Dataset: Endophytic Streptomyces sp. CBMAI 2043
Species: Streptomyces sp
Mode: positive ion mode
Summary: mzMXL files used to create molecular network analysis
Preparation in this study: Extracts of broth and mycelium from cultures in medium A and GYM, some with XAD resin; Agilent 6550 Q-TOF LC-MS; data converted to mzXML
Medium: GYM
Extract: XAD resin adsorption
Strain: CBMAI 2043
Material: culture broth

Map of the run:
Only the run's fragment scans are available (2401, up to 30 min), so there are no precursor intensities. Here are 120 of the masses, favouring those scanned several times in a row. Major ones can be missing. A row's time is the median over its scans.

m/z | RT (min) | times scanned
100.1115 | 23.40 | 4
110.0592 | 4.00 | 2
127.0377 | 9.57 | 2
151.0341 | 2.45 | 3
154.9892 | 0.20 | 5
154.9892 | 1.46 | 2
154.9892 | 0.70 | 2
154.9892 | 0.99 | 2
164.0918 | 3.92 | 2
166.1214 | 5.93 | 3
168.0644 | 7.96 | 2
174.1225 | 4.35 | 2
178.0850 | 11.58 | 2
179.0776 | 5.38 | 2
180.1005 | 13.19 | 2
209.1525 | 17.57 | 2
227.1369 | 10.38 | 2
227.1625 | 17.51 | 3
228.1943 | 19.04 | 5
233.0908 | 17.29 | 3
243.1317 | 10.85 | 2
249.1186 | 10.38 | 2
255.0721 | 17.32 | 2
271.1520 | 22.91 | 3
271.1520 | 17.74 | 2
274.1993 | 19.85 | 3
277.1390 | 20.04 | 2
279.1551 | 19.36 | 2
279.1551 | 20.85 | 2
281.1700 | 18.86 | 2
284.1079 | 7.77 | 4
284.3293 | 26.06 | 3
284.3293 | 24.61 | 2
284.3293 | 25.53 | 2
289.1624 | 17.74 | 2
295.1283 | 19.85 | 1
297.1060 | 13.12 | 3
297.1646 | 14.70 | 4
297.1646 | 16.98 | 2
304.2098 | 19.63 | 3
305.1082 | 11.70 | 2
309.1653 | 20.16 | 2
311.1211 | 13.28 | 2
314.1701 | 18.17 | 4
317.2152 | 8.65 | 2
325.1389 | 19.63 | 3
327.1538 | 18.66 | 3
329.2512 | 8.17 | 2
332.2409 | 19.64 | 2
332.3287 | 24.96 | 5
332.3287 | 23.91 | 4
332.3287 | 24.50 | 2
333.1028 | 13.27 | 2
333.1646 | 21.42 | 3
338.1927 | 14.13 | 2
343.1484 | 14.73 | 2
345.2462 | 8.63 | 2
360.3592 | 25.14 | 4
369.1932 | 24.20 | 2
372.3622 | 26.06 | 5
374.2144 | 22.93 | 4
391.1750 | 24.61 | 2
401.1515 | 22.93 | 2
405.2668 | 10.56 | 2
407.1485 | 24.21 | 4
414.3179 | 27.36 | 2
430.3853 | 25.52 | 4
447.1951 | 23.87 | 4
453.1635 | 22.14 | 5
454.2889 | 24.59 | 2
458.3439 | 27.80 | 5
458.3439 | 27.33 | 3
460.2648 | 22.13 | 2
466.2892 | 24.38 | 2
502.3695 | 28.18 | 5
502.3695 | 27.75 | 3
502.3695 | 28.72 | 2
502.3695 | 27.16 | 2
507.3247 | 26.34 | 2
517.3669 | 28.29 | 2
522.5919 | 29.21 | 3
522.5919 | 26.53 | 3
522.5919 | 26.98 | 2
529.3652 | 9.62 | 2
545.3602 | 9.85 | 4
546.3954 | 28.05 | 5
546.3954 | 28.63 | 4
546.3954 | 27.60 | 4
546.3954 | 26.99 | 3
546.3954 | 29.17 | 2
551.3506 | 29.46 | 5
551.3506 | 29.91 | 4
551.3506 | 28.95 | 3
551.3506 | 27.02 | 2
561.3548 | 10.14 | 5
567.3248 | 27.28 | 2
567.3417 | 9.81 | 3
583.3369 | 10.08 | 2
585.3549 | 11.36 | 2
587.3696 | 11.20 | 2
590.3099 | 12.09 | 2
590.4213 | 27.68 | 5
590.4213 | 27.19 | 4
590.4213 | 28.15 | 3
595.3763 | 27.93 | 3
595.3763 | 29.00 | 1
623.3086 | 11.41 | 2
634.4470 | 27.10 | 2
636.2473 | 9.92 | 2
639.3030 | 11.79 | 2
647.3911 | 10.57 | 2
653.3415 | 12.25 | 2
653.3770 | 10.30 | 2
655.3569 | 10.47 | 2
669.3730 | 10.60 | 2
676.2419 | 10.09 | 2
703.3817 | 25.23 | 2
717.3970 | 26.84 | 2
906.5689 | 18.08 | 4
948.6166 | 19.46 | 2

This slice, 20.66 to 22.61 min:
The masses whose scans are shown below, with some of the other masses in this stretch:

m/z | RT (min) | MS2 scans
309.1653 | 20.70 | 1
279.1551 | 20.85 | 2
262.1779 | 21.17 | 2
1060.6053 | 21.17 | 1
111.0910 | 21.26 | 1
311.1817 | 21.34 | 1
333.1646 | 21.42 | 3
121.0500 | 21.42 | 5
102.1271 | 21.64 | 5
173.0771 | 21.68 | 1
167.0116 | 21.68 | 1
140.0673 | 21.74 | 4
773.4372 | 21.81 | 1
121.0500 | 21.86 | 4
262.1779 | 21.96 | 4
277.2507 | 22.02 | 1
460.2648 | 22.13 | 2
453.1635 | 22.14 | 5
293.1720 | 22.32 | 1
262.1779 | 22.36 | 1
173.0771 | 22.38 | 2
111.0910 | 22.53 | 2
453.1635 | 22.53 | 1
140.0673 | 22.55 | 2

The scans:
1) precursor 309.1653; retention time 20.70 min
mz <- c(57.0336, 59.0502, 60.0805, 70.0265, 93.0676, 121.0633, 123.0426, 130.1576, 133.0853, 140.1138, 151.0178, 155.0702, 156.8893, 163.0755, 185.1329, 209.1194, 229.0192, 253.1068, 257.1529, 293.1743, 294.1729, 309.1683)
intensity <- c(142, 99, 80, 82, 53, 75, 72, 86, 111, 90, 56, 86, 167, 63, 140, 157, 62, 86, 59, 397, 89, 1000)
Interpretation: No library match. Formula: undetermined. Small ions: 60.0805 C3H10N+, 57.0336 C3H5O+.

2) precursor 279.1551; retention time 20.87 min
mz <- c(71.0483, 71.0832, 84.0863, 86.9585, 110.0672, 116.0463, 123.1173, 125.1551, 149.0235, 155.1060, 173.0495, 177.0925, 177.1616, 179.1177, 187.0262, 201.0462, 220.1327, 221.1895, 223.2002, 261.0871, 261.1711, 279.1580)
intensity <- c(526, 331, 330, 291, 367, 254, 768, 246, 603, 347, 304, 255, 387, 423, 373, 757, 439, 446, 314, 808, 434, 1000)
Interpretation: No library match. Formula: undetermined.

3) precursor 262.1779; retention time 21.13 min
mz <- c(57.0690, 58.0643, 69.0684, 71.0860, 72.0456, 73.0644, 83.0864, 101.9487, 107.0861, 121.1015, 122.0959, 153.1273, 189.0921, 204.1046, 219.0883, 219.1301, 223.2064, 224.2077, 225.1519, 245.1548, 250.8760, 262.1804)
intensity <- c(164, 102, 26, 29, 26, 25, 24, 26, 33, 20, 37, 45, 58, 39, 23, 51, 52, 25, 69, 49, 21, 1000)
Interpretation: Ion formula C16H24NO2+; adduct and structure open. (p = 0.92).
Peak assignments: 57.0690 = C4H9+; 58.0643 = C3H8N+; 71.0860 = C5H11+; 73.0644 = C4H9O+; 83.0864 = C6H11+; 107.0861 = C8H11+; 121.1015 = C9H13+; 122.0959 = C8H12N+; 153.1273 = C10H17O+; 225.1519 = C16H19N+•; 245.1548 = C16H21O2+; 262.1804 = precursor

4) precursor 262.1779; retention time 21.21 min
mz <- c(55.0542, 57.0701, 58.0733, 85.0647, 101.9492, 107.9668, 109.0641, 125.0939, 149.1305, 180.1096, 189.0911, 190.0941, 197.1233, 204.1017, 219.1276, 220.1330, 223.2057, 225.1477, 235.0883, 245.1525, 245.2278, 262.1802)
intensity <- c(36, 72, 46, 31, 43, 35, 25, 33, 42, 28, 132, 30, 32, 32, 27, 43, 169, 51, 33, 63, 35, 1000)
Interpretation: Best ion formula, uncertain: C16H24NO2+.

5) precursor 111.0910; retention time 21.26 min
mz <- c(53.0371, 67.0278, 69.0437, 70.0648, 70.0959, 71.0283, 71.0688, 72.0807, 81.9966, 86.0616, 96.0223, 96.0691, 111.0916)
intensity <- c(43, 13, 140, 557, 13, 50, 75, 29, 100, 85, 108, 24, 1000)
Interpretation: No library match. Formula candidates: C6H11N2+, score 0.13. Small ions: 72.0807 C4H10N+, 70.0648 C4H8N+.

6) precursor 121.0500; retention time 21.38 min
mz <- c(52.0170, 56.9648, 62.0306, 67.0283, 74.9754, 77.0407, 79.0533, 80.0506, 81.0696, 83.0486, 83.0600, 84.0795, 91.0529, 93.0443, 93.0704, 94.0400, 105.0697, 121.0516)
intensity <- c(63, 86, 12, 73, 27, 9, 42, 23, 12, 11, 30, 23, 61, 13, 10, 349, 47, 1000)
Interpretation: Tentatively Purine, c1ncc2nc[nH]c2n1 (C5H4N4, [M+H]+). A better scan would help confirm this. (p = 0.67).
Candidates for C5H4N4 [M+H]+, with the chance of each: Purine, c1ncc2nc[nH]c2n1: 0.67; 2-(1H-azirin-2-yl)-1,3,5-triazine, C1=C(c2ncncn2)N1: 0.05; 1H-pyrrolo[2,3-d]imidazol-5-imine, N=C1C=c2[nH]cnc2=N1: 0.05; 2,4,7,8-tetrazabicyclo[4.2.1]nona-1(8),2,4,6(9)-tetraene, C1=NC=Nc2cc1[nH]n2: 0.03; not listed: 0.20
Peak assignments: 67.0283 = C3H3N2+; 94.0400 = C4H4N3+; 121.0516 = precursor

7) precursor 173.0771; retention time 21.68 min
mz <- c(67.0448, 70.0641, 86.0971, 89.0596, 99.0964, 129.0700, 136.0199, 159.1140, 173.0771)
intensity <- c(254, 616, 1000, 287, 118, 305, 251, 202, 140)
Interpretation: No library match. Formula: undetermined. Small ions: 89.0596 C4H9O2+.

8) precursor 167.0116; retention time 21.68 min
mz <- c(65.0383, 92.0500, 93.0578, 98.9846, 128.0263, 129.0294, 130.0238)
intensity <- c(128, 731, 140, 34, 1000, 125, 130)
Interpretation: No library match. Formula: undetermined.

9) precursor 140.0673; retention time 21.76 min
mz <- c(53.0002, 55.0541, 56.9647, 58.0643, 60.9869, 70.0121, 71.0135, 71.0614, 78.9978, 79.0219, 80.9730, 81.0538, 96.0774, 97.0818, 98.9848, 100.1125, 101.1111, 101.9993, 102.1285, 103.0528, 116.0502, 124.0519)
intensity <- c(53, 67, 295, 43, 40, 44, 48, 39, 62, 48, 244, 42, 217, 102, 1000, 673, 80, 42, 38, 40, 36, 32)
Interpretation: Best ion formula, uncertain: C5H11NNaO2+. This spectrum alone may not be enough to confirm it. Some main peaks are unassigned, so the spectrum may be mixed.

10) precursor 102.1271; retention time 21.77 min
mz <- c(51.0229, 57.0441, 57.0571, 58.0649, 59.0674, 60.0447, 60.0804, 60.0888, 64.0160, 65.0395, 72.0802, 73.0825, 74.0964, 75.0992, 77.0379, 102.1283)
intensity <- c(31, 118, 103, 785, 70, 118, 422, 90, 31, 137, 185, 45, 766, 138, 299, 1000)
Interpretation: Ion formula C6H16N+; adduct and structure open. (p = 1.00). Class: Organonitrogen compounds.
Peak assignments: 58.0649 = C3H8N+; 60.0804 = C3H10N+; 72.0802 = C4H10N+; 74.0964 = C4H12N+; 102.1283 = precursor

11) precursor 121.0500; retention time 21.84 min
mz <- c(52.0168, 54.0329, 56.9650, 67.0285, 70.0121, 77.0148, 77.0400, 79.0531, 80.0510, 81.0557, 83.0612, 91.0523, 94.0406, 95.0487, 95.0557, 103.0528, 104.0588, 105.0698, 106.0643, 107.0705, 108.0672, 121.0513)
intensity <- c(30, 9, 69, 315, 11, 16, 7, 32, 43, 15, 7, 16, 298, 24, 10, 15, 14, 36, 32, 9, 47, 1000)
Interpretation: Tentatively Purine, c1ncc2nc[nH]c2n1 (C5H4N4, [M+H]+). A better scan would help confirm this. (p = 0.52).
Candidates for C5H4N4 [M+H]+, with the chance of each: Purine, c1ncc2nc[nH]c2n1: 0.52; 2,4,7,8-tetrazabicyclo[4.2.1]nona-1(8),2,4,6(9)-tetraene, C1=NC=Nc2cc1[nH]n2: 0.10; 2-(1H-azirin-2-yl)-1,3,5-triazine, C1=C(c2ncncn2)N1: 0.03; not listed: 0.35
Peak assignments: 67.0285 = C3H3N2+; 94.0406 = C4H4N3+; 121.0513 = precursor

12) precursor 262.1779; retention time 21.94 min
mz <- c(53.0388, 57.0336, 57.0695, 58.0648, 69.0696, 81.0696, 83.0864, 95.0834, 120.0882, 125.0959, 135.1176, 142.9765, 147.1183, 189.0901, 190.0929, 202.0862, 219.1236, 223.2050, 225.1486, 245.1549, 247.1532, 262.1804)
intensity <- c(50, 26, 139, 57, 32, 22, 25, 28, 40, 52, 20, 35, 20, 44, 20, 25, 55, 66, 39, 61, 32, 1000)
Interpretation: Ion formula C16H24NO2+; adduct and structure open. (p = 0.98).
Peak assignments: 53.0388 = C4H5+; 57.0336 = C3H5O+; 57.0695 = C4H9+; 58.0648 = C3H8N+; 69.0696 = C5H9+; 81.0696 = C6H9+; 83.0864 = C6H11+; 125.0959 = C8H13O+; 135.1176 = C10H15+; 189.0901 = C12H13O2+; 245.1549 = C16H21O2+; 262.1804 = precursor

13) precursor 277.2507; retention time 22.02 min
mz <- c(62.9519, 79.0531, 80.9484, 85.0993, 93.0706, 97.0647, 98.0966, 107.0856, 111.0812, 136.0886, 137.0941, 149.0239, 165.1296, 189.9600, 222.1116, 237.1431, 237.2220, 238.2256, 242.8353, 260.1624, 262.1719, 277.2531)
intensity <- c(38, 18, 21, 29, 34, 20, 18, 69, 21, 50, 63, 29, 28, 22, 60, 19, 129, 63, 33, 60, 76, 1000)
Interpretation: Best ion formula, uncertain: C19H33O+.

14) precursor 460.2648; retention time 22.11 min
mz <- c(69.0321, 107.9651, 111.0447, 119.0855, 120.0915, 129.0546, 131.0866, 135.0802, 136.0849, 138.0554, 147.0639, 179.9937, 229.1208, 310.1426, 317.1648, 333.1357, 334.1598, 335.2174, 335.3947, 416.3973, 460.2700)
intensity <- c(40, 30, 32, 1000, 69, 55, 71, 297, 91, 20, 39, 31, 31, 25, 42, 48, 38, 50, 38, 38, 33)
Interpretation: Best ion formula, uncertain: C26H38NO6+. A better scan would help confirm this. (p = 0.80).
Peak assignments: 119.0855 = C9H11+; 129.0546 = C6H9O3+; 135.0802 = C9H11O+; 460.2700 = precursor

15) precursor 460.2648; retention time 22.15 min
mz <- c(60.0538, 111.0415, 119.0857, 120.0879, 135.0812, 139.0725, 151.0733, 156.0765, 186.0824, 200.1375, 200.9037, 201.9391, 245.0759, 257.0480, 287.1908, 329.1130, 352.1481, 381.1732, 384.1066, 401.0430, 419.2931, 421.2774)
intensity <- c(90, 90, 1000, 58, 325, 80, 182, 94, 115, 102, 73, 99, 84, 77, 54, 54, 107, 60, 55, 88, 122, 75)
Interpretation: Ion formula C26H38NO6+; adduct and structure open. (p = 0.97).
Peak assignments: 119.0857 = C9H11+; 135.0812 = C9H11O+

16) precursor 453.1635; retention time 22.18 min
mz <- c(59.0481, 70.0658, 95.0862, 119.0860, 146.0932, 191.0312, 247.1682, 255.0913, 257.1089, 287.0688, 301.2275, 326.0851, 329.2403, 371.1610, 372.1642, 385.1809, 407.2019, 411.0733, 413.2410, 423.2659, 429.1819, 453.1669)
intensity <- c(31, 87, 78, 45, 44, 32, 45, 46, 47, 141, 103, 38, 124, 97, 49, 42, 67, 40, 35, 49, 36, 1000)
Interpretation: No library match. Formula: undetermined. Small ions: 119.0860 C9H11+, 95.0862 C7H11+, 70.0658 C4H8N+.

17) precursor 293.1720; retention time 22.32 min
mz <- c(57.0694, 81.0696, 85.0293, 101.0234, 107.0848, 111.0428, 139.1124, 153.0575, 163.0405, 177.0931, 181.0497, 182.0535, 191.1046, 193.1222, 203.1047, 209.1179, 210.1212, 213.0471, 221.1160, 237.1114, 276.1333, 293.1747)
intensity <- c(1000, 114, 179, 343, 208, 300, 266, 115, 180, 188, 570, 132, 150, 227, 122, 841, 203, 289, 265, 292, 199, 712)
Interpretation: Ion formula C17H25O4+; adduct and structure open. (p = 0.96).
Peak assignments: 57.0694 = C4H9+; 81.0696 = C6H9+; 85.0293 = C4H5O2+; 101.0234 = C4H5O3+; 107.0848 = C8H11+; 139.1124 = C9H15O+; 181.0497 = C9H9O4+; 193.1222 = C12H17O2+; 209.1179 = C12H17O3+; 237.1114 = C13H17O4+; 293.1747 = precursor

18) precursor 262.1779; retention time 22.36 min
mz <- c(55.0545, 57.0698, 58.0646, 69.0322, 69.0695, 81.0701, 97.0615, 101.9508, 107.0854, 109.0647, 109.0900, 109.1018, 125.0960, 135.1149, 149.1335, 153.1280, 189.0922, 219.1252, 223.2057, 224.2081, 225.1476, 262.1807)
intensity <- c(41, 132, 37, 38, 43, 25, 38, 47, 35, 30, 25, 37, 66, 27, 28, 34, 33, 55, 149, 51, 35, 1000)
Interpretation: Ion formula C16H24NO2+; adduct and structure open. (p = 0.90).
Peak assignments: 55.0545 = C4H7+; 57.0698 = C4H9+; 58.0646 = C3H8N+; 69.0695 = C5H9+; 81.0701 = C6H9+; 107.0854 = C8H11+; 109.0647 = C7H9O+; 109.1018 = C8H13+; 125.0960 = C8H13O+; 149.1335 = C11H17+; 153.1280 = C10H17O+; 219.1252 = C13H17NO2+•; 262.1807 = precursor

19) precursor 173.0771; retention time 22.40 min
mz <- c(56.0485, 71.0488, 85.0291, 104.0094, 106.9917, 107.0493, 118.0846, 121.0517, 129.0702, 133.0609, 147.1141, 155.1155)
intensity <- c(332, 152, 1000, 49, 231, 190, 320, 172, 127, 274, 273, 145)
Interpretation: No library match. Formula: undetermined.

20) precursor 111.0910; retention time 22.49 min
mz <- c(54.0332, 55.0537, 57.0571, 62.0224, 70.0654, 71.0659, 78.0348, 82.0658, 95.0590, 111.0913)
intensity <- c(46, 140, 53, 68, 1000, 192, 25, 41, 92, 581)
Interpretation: Ion formula C6H11N2+; adduct and structure open. (p = 1.00).
Peak assignments: 54.0332 = C3H4N+; 55.0537 = C4H7+; 70.0654 = C4H8N+; 82.0658 = C5H8N+; 111.0913 = precursor

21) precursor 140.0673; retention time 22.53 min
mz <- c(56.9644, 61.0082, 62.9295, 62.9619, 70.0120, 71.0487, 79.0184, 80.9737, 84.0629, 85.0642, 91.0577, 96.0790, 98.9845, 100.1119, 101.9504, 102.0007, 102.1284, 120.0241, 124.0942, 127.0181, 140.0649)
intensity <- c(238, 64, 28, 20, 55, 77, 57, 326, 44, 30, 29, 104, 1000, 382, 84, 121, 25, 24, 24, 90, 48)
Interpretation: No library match. Formula: undetermined. Precursor loses CO2 to 96.0790.

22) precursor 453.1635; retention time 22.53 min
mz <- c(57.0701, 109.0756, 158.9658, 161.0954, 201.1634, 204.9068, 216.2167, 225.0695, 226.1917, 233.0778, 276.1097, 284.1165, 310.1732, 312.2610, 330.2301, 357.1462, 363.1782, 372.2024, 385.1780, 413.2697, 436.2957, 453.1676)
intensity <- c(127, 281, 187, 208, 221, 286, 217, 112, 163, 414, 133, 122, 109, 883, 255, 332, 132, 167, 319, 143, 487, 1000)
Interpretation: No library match. Formula: undetermined. Small ions: 109.0756 C6H9N2+, 57.0701 C4H9+.

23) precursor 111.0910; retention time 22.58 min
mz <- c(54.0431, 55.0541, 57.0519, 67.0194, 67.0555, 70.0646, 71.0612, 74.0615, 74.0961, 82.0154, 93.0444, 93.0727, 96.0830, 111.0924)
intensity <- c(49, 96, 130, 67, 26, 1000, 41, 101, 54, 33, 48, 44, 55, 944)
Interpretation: Ion formula C6H11N2+; adduct and structure open. A better scan would help confirm this. (p = 0.94).
Peak assignments: 55.0541 = C4H7+; 70.0646 = C4H8N+; 71.0612 = C3H7N2+; 111.0924 = precursor

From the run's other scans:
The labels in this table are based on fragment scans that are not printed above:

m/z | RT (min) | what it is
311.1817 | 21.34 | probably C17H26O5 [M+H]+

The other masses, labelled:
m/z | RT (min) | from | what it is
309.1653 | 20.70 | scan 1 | not assigned
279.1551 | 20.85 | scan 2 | not assigned
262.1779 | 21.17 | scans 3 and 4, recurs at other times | C16H24NO2+ (perhaps background, or a peak's tail)
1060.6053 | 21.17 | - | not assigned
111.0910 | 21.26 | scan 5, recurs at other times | not assigned (perhaps background, or a peak's tail)
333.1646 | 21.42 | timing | probably [M+Na]+ of the molecule that gives 311.1817 (C17H26O5)
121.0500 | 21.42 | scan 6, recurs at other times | tentatively Purine, C5H4N4 [M+H]+ (perhaps background, or a peak's tail)
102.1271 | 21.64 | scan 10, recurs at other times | C6H16N+ (perhaps background, or a peak's tail)
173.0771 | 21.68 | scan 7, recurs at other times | not assigned (perhaps background, or a peak's tail)
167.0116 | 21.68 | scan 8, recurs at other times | not assigned (perhaps background, or a peak's tail)
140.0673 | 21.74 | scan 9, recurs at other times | tentatively C5H11NNaO2+ (the spectrum may be mixed) (perhaps background, or a peak's tail)
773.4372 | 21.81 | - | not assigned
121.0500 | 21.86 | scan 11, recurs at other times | tentatively Purine, C5H4N4 [M+H]+ (perhaps background, or a peak's tail)
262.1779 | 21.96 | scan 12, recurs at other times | C16H24NO2+ (perhaps background, or a peak's tail)
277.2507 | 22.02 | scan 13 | tentatively C19H33O+
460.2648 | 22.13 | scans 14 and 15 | tentatively C26H38NO6+
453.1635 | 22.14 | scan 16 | not assigned
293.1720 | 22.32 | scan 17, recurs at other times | C17H25O4+ (perhaps background, or a peak's tail)
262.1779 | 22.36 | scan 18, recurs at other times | C16H24NO2+ (perhaps background, or a peak's tail)
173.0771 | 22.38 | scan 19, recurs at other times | not assigned (perhaps background, or a peak's tail)
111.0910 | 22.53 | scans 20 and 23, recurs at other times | C6H11N2+ (perhaps background, or a peak's tail)
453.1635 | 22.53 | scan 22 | not assigned
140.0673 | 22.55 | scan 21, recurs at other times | not assigned (perhaps background, or a peak's tail)

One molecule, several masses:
- At 21.34 min, 2 masses probably come from one molecule, C17H26O5: 311.1817 [M+H]+ and 333.1646 [M+Na]+.